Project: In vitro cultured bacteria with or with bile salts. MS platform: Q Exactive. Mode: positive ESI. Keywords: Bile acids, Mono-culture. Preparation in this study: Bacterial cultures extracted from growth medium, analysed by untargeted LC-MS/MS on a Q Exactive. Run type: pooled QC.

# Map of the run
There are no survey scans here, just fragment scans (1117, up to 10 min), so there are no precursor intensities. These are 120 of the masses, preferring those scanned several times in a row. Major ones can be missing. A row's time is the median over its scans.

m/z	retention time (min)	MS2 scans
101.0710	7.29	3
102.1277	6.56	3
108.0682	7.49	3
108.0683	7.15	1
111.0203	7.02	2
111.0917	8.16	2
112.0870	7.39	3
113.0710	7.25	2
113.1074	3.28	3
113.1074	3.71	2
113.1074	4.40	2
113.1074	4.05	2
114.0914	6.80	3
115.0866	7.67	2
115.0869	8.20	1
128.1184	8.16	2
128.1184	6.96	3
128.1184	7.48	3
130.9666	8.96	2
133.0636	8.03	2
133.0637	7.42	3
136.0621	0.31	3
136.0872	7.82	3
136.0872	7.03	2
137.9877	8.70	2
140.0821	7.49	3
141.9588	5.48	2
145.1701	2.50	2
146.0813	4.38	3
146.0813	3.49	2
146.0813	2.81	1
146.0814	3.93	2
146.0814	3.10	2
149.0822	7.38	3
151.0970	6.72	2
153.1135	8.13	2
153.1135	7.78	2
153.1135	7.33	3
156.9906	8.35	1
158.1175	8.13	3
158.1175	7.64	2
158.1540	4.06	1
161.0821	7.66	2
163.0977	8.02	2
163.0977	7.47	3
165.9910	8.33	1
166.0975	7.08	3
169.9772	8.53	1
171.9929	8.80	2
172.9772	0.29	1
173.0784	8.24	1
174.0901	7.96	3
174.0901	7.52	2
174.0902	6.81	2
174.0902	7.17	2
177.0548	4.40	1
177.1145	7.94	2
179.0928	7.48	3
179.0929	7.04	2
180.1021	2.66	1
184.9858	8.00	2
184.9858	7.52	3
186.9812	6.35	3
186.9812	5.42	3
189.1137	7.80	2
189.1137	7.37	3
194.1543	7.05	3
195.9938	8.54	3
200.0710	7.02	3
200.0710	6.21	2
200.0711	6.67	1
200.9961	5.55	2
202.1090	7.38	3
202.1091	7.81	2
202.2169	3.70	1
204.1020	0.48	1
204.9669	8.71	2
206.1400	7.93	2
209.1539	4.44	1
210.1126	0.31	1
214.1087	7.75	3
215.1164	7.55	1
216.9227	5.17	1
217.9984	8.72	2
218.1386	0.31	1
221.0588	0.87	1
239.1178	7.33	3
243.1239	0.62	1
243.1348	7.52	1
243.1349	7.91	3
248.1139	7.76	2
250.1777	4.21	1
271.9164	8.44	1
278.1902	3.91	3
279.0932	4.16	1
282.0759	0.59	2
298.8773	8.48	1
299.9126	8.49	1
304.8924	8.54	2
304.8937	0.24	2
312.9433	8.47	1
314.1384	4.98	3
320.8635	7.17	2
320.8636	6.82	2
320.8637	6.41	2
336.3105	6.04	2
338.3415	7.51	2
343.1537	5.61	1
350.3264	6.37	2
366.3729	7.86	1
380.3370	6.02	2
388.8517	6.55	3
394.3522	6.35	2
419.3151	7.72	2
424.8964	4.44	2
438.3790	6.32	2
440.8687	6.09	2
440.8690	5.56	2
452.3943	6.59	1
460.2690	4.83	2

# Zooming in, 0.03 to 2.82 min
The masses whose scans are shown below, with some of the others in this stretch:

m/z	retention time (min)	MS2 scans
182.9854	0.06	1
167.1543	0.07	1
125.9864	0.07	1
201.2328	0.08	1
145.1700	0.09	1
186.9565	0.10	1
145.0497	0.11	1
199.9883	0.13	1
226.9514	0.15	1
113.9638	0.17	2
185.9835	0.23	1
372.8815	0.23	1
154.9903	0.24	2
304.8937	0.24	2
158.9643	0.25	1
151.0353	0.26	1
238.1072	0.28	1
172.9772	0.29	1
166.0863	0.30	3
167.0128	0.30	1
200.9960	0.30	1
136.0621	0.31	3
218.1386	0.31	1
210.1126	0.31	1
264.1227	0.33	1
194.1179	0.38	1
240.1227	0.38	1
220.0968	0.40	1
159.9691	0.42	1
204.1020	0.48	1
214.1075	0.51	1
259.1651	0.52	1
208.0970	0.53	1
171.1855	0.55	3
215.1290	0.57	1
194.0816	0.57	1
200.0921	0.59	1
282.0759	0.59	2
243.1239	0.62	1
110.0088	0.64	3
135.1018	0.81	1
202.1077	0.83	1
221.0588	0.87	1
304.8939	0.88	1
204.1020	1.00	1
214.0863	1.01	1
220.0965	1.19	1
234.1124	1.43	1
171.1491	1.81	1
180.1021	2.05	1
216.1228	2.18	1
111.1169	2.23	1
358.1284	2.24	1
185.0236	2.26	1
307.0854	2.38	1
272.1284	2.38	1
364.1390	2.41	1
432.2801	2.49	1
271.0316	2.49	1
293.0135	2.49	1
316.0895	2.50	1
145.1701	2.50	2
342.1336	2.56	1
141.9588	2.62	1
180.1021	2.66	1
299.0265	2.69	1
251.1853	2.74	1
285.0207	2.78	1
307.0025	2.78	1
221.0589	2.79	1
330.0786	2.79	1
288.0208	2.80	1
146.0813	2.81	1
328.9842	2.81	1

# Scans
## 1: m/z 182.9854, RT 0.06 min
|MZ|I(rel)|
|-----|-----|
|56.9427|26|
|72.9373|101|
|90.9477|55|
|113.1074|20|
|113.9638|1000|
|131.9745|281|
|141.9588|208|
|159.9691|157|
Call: Likely inorganic or metal-containing ion. (p = 0.80)

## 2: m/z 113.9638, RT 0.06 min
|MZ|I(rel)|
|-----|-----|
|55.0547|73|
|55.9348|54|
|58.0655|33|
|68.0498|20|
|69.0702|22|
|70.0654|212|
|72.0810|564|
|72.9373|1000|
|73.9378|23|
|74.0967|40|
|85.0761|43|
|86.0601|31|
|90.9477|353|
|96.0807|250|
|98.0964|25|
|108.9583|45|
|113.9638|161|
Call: No confident match or formula.

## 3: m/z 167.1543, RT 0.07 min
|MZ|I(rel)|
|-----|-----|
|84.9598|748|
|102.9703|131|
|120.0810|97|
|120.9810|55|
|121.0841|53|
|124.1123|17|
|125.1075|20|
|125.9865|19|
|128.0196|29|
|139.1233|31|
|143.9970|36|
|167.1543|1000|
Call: Best ion formula, uncertain: C10H19N2+. May be an in-source fragment.

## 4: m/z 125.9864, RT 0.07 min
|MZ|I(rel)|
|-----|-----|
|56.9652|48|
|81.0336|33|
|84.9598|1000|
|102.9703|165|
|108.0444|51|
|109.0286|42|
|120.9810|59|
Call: Likely calcium adduct ion: CaC3H4NO2+. (p = 0.65)

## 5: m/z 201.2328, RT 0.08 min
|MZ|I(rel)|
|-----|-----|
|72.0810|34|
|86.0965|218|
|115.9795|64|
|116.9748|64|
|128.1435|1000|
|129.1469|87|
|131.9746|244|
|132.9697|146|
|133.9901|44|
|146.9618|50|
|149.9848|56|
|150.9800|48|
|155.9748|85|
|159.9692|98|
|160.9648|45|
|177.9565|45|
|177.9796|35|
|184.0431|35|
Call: C12H29N2+; most likely C12H28N2 as [M+H]+. No structure assigned. (p = 0.82).
Fragment ions: 128.1435: C8H18N+ (C4H11N lost); 86.0965: C5H12N+ (C7H17N lost)
Structure candidates for C12H28N2 [M+H]+, most likely first: N,N,N',N'-tetraethylbutane-1,4-diamine, CCN(CC)CCCCN(CC)CC: 0.10; something else: 0.90

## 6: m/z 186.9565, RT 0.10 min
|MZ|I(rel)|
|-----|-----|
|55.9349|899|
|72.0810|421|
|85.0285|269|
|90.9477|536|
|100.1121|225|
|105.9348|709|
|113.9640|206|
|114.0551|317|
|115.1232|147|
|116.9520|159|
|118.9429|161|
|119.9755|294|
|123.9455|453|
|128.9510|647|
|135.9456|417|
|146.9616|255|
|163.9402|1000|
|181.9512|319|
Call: Likely inorganic or metal-containing ion. (p = 0.80)

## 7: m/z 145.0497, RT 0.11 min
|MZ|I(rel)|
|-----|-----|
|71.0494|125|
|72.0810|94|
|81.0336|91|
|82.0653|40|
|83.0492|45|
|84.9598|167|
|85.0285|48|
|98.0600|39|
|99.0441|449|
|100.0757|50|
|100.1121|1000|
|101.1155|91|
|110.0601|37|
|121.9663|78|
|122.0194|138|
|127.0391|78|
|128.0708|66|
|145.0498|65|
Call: Ion formula C6H9O4+; adduct and structure open. Much of the strong signal is not assigned to this ion.

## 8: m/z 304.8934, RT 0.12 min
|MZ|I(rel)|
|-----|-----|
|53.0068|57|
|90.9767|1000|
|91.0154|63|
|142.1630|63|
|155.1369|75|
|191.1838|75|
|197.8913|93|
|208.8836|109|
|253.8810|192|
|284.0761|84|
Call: Likely inorganic or metal-containing ion. (p = 0.80)

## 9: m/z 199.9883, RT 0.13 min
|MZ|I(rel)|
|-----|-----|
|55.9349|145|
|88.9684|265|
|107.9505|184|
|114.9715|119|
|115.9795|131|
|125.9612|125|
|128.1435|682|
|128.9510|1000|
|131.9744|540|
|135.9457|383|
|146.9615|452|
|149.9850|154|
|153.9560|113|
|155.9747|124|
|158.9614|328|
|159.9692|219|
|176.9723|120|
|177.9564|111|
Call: Likely inorganic or metal-containing ion. (p = 0.80)

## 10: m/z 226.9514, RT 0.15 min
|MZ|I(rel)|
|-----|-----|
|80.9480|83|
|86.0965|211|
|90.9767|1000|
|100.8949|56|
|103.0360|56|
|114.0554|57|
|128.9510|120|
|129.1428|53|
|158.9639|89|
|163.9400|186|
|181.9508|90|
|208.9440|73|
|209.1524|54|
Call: Likely salt cluster ion. (p = 0.80)

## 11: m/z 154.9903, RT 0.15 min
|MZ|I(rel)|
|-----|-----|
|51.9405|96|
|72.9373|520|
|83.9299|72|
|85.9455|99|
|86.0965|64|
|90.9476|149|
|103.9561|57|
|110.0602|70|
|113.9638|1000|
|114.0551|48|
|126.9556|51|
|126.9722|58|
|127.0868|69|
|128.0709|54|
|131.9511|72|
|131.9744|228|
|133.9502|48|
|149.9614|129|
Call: Likely inorganic or metal-containing ion. (p = 0.80)

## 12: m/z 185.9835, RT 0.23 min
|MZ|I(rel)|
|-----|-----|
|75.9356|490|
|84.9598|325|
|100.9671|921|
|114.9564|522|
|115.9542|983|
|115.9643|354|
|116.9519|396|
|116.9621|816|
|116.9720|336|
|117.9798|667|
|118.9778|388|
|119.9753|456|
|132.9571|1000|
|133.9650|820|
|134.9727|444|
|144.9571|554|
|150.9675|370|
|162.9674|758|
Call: Likely inorganic or metal-containing ion. (p = 0.80)

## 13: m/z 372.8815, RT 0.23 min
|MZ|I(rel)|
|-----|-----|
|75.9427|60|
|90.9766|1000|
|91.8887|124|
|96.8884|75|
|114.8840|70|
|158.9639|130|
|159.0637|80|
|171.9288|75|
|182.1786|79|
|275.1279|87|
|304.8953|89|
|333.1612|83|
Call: Likely inorganic or metal-containing ion. (p = 0.80)

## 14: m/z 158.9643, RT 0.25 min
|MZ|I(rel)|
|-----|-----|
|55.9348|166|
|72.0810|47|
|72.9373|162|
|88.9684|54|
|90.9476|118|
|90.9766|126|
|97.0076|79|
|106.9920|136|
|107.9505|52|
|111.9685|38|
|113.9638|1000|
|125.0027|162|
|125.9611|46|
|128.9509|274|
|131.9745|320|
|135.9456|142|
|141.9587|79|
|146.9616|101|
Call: Likely salt cluster ion. (p = 0.80)

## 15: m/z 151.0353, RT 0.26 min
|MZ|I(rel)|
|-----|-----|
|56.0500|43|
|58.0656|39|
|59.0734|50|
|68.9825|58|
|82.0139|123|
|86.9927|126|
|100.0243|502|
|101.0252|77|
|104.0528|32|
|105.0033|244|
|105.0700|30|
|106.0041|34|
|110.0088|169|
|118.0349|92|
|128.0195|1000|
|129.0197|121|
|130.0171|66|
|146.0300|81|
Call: Likely magnesium adduct ion: MgC5H7N2O2+. (p = 0.79)

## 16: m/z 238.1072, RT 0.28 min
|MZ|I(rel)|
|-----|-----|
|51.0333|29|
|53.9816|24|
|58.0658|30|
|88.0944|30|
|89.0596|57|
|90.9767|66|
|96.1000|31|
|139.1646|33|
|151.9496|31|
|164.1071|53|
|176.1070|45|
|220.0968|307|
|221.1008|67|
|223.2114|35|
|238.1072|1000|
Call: C12H16NO4+; most likely C12H15NO4 as [M+H]+. No structure assigned. (p = 0.87).
Fragment ions: 238.1072: C12H16NO4+ precursor; 220.0968: C12H14NO3+ (H2O lost); 176.1070: C11H14NO+ (CH2O3 lost); 164.1071: C10H14NO+ (C2H2O3 lost); 89.0596: C4H9O2+ (C8H7NO2 lost); 58.0658: C3H8N+ (C9H8O4 lost)

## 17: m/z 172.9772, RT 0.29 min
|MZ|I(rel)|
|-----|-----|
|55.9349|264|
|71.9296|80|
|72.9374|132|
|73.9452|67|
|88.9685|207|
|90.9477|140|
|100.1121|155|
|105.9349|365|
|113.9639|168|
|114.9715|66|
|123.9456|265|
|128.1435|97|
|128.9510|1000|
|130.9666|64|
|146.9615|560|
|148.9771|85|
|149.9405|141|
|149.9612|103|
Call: Likely inorganic or metal-containing ion. (p = 0.80)

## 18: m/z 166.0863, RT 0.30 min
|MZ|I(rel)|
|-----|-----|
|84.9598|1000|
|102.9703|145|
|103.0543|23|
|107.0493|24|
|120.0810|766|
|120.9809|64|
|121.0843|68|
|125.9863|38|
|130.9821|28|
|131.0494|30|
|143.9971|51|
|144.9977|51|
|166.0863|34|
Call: C9H12NO2+; most likely C9H11NO2 as [M+H]+. No structure assigned. Much of the strong signal is not assigned to this ion.

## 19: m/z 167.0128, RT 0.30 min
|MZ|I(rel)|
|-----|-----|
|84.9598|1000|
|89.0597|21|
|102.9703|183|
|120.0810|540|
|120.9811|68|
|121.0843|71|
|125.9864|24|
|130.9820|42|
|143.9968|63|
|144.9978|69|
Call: Likely calcium adduct ion: CaC5H7N2O2+. (p = 0.86)

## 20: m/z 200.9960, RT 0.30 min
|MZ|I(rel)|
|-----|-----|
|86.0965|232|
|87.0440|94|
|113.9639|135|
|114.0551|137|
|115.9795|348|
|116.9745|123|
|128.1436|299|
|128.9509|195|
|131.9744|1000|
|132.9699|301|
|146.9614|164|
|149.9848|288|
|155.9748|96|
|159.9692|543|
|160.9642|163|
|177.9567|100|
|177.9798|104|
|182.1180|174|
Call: Likely inorganic or metal-containing ion. (p = 0.80)

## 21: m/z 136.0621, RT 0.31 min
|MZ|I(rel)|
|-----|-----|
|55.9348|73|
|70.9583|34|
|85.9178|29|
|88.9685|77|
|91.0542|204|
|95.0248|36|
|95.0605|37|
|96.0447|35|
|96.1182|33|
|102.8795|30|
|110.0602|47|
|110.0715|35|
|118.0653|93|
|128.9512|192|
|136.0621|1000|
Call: Best ion formula, uncertain: C5H6N5+.

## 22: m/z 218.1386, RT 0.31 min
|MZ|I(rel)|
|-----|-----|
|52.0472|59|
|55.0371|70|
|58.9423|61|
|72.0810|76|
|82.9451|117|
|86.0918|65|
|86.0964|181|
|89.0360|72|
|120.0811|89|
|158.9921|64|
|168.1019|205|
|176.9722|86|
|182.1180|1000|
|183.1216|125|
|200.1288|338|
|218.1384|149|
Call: Ion formula C10H20NO4+; adduct and structure open. (p = 0.99).
Fragment ions: 218.1384: C10H20NO4+ precursor; 200.1288: C10H18NO3+ (H2O lost); 182.1180: C10H16NO2+ (2 H2O lost); 168.1019: C9H14NO2+; 120.0811: C8H10N+; 86.0964: C5H12N+ (C5H8O4 lost); 72.0810: C4H10N+ (C6H10O4 lost)

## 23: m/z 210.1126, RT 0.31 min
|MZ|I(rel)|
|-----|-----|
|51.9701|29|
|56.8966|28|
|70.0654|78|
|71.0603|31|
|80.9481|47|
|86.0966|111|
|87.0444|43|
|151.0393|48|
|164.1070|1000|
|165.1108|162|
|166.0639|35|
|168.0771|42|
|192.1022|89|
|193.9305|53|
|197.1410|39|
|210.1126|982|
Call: C11H16NO3+; most likely C11H15NO3 as [M+H]+. No structure assigned. (p = 0.87).
Fragment ions: 210.1126: C11H16NO3+ precursor; 192.1022: C11H14NO2+ (H2O lost); 164.1070: C10H14NO+ (CH2O2 lost); 151.0393: C8H7O3+ (C3H9N lost); 87.0444: C4H7O2+ (C7H9NO lost); 86.0966: C5H12N+ (C6H4O3 lost); 70.0654: C4H8N+ (C7H8O3 lost)

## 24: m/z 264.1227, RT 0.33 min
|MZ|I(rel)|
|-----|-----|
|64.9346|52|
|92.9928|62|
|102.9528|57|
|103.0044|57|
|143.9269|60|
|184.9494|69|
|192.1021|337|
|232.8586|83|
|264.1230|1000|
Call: Best ion formula, uncertain: C14H18NO4+. (p = 0.52).
Fragment ions: 264.1230: C14H18NO4+ precursor; 192.1021: C11H14NO2+ (C3H4O2 lost)

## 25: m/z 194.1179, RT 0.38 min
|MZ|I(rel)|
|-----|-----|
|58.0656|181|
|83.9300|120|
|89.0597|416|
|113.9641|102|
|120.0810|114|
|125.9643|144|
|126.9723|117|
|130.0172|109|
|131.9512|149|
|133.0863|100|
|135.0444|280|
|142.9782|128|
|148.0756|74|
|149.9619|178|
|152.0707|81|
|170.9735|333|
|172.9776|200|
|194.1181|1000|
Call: Ion formula C11H16NO2+; adduct and structure open. A better scan would help confirm this.

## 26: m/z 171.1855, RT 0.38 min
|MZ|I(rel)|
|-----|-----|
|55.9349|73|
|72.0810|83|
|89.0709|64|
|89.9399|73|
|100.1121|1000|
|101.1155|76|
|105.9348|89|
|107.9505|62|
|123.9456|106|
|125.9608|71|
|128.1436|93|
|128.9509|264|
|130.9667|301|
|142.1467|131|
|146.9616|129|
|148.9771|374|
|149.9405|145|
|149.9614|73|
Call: C10H23N2+; most likely C10H22N2 as [M+H]+. No structure assigned. Much of the strong signal is not assigned to this ion.

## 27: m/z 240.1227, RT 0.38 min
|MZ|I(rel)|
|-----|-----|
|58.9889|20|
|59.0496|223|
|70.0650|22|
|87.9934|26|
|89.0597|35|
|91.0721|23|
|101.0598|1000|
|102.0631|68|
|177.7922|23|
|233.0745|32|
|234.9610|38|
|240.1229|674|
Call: Best ion formula, uncertain: C12H18NO4+. (p = 0.61).
Fragment ions: 240.1229: C12H18NO4+ precursor; 101.0598: C5H9O2+ (C7H9NO2 lost); 59.0496: C3H7O+ (C9H11NO3 lost)

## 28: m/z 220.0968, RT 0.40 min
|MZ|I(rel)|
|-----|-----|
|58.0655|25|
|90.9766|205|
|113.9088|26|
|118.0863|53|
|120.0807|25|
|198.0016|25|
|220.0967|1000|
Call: Ion formula C12H14NO3+; adduct and structure open. This ion alone may not settle the call.

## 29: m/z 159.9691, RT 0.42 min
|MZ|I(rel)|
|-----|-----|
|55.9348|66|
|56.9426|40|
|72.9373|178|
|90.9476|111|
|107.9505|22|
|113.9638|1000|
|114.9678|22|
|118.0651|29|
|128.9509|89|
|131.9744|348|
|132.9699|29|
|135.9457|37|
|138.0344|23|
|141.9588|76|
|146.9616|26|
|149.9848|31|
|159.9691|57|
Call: Likely inorganic or metal-containing ion. (p = 0.80)

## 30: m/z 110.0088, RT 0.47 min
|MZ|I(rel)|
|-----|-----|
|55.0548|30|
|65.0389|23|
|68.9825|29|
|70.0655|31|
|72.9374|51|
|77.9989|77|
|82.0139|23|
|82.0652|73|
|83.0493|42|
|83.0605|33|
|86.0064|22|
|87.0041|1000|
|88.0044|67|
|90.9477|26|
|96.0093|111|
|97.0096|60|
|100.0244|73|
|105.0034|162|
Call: Likely magnesium adduct ion: MgC3H4NO2+. (p = 0.94)

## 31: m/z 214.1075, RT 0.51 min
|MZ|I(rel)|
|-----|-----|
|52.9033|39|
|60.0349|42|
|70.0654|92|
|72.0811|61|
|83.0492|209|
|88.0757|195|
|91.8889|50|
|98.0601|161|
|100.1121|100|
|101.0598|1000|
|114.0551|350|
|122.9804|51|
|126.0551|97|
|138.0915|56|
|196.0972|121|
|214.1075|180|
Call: Ion formula C10H16NO4+; adduct and structure open. (p = 0.98).
Fragment ions: 214.1075: C10H16NO4+ precursor; 196.0972: C10H14NO3+ (H2O lost); 138.0915: C8H12NO+ (C2H4O3 lost); 126.0551: C6H8NO2+ (C4H8O2 lost); 114.0551: C5H8NO2+ (C5H8O2 lost); 101.0598: C5H9O2+ (C5H7NO2 lost); 100.1121: C6H14N+ (C4H2O4 lost); 98.0601: C5H8NO+ (C5H8O3 lost); 88.0757: C4H10NO+ (C6H6O3 lost); 83.0492: C5H7O+ (C5H9NO3 lost); 72.0811: C4H10N+ (C6H6O4 lost); 70.0654: C4H8N+ (C6H8O4 lost)

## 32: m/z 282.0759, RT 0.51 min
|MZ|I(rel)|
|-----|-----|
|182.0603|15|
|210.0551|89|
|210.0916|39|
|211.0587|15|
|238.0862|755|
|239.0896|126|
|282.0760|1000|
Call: Ion formula C16H12NO4+; adduct and structure open. (p = 0.98).
Fragment ions: 282.0760: C16H12NO4+ precursor; 238.0862: C15H12NO2+ (CO2 lost); 210.0916: C14H12NO+ (C2O3 lost); 210.0551: C13H8NO2+ (C3H4O2 lost)

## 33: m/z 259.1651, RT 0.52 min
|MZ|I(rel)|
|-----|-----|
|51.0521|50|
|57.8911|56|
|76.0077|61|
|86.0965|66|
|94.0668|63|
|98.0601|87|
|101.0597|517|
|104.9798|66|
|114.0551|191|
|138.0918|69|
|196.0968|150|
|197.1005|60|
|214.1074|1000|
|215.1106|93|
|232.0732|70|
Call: Ion formula C12H23N2O4+; adduct and structure open. (p = 0.99).
Fragment ions: 214.1074: C10H16NO4+ (C2H7N lost); 196.0968: C10H14NO3+; 138.0918: C8H12NO+ (C4H11NO3 lost); 114.0551: C5H8NO2+ (C7H15NO2 lost); 101.0597: C5H9O2+ (C7H14N2O2 lost); 98.0601: C5H8NO+ (C7H15NO3 lost); 86.0965: C5H12N+ (C7H11NO4 lost)

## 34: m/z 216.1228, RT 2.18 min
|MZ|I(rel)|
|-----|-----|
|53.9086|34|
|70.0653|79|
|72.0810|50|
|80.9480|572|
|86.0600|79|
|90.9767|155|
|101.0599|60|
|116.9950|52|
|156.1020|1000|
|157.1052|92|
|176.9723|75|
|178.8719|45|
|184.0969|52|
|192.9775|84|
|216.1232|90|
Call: C10H18NO4+; most likely C10H17NO4 as [M+H]+. No structure assigned. (p = 0.90).
Fragment ions: 216.1232: C10H18NO4+ precursor; 184.0969: C9H14NO3+ (CH4O lost); 156.1020: C8H14NO2+ (C2H4O2 lost); 101.0599: C5H9O2+ (C5H9NO2 lost); 86.0600: C4H8NO+ (C6H10O3 lost); 72.0810: C4H10N+ (C6H8O4 lost); 70.0653: C4H8N+ (C6H10O4 lost)

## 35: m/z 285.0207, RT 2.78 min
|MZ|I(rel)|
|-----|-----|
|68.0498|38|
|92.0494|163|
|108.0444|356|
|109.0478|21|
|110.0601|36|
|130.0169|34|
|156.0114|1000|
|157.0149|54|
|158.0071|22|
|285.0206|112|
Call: C10H9ClN4O2S, seen as [M+H]+. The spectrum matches Sulfachloropyridazine, Nc1ccc(S(=O)(=O)Nc2ccc(Cl)nn2)cc1 (MSI level 2). Ambiguous: Sulfaclozine (Nc1ccc(S(=O)(=O)Nc2cncc(Cl)n2)cc1) fits too.
Fragment ions: 285.0206: C10H10ClN4O2S+ precursor; 156.0114: C6H6NO2S+ (C4H4ClN3 lost); 130.0169: C4H5ClN3+ (C6H5NO2S lost); 110.0601: C6H8NO+ (C4H2ClN3OS lost); 108.0444: C6H6NO+ (C4H4ClN3OS lost); 92.0494: C6H6N+ (C4H4ClN3O2S lost); 68.0498: C4H6N+

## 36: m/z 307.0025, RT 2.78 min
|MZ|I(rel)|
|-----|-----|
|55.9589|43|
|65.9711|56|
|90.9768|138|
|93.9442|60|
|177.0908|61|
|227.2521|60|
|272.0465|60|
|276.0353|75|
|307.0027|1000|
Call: Appears at about the same time as scan 35, and together they fit one molecule, C10H9ClN4O2S, as [M+H]+ there and [M+Na]+ here. The ion is then C10H9ClN4NaO2S+.

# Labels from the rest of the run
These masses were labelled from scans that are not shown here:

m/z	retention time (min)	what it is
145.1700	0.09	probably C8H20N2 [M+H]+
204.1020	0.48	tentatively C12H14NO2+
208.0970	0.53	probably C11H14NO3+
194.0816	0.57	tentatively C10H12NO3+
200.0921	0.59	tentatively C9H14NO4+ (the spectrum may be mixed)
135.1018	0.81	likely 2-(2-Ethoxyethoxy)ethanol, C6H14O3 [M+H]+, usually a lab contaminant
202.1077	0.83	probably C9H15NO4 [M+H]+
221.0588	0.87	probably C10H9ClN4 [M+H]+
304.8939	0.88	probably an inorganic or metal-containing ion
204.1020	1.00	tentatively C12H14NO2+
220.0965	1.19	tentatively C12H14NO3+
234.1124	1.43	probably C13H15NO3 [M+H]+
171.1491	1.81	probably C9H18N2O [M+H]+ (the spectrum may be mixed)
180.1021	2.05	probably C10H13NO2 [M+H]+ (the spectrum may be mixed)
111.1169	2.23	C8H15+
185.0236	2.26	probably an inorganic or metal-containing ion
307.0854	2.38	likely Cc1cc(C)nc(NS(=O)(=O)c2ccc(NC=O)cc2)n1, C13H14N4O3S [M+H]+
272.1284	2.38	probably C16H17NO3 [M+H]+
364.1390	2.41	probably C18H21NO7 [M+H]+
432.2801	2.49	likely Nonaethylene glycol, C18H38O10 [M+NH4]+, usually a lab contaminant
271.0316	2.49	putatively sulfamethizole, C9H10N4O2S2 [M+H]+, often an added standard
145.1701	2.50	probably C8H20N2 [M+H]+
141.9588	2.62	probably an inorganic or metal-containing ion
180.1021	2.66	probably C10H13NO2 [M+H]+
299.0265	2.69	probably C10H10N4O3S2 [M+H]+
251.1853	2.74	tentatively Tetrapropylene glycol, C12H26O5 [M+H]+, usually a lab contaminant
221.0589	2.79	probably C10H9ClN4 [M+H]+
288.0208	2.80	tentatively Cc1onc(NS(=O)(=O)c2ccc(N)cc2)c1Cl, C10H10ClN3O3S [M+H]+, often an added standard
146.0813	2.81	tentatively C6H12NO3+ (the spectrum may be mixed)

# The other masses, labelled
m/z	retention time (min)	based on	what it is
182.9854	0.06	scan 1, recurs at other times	probably an inorganic or metal-containing ion (perhaps background, or a peak's tail)
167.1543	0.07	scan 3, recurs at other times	tentatively C10H19N2+ (perhaps background, or a peak's tail)
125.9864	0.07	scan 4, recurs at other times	probably a calcium adduct ion (perhaps background, or a peak's tail)
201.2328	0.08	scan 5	probably C12H28N2 [M+H]+
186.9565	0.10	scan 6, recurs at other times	probably an inorganic or metal-containing ion (perhaps background, or a peak's tail)
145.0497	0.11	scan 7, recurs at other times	probably C6H9O4+ (the spectrum may be mixed) (perhaps background, or a peak's tail)
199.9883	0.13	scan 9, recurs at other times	probably an inorganic or metal-containing ion (perhaps background, or a peak's tail)
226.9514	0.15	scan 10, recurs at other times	probably a salt cluster ion (perhaps background, or a peak's tail)
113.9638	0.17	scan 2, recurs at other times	no label (perhaps background, or a peak's tail)
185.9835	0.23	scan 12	probably an inorganic or metal-containing ion
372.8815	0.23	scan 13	probably an inorganic or metal-containing ion
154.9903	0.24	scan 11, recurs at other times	probably an inorganic or metal-containing ion (perhaps background, or a peak's tail)
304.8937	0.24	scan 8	probably an inorganic or metal-containing ion
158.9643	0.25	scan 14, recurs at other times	probably a salt cluster ion (perhaps background, or a peak's tail)
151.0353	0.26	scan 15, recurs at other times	probably a magnesium adduct ion (perhaps background, or a peak's tail)
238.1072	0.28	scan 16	probably C12H15NO4 [M+H]+
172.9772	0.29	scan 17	probably an inorganic or metal-containing ion
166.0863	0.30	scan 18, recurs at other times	probably C9H11NO2 [M+H]+ (the spectrum may be mixed) (perhaps background, or a peak's tail)
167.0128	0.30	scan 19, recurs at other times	probably a calcium adduct ion (perhaps background, or a peak's tail)
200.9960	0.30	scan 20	probably an inorganic or metal-containing ion
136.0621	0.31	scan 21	tentatively C5H6N5+
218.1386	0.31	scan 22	C10H20NO4+
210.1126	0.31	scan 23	probably C11H15NO3 [M+H]+
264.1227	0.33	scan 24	tentatively C14H18NO4+
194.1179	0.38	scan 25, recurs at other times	probably C11H16NO2+ (perhaps background, or a peak's tail)
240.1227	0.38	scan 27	tentatively C12H18NO4+
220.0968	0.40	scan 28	probably C12H14NO3+
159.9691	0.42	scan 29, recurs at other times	probably an inorganic or metal-containing ion (perhaps background, or a peak's tail)
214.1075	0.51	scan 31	C10H16NO4+
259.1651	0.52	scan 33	C12H23N2O4+
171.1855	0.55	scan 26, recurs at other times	probably C10H22N2 [M+H]+ (the spectrum may be mixed) (perhaps background, or a peak's tail)
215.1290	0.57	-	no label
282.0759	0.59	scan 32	C16H12NO4+
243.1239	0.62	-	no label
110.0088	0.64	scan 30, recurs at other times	probably a magnesium adduct ion (perhaps background, or a peak's tail)
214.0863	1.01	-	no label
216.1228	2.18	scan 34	probably C10H17NO4 [M+H]+
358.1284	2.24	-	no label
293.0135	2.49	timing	probably [M+Na]+ of the molecule that gives 271.0316 (putatively sulfamethizole), often an added standard
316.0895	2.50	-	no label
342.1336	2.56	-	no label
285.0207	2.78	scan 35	putatively Sulfachloropyridazine or an isomer, C10H9ClN4O2S [M+H]+, often an added standard
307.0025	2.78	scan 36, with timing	probably [M+Na]+ of the molecule that gives 285.0207 (putatively Sulfachloropyridazine or an isomer), often an added standard
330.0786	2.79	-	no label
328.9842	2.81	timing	probably [M+2Na-H]+ of the molecule that gives 285.0207 (putatively Sulfachloropyridazine or an isomer), often an added standard

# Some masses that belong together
- At 2.49 min, 2 masses probably come from one molecule, putatively sulfamethizole (C9H10N4O2S2), often an added standard: 271.0316 [M+H]+ and 293.0135 [M+Na]+.
- At 2.78 min, 3 masses probably come from one molecule, putatively Sulfachloropyridazine or an isomer (C10H9ClN4O2S), often an added standard: 285.0207 [M+H]+, 307.0025 [M+Na]+ and 328.9842 [M+2Na-H]+.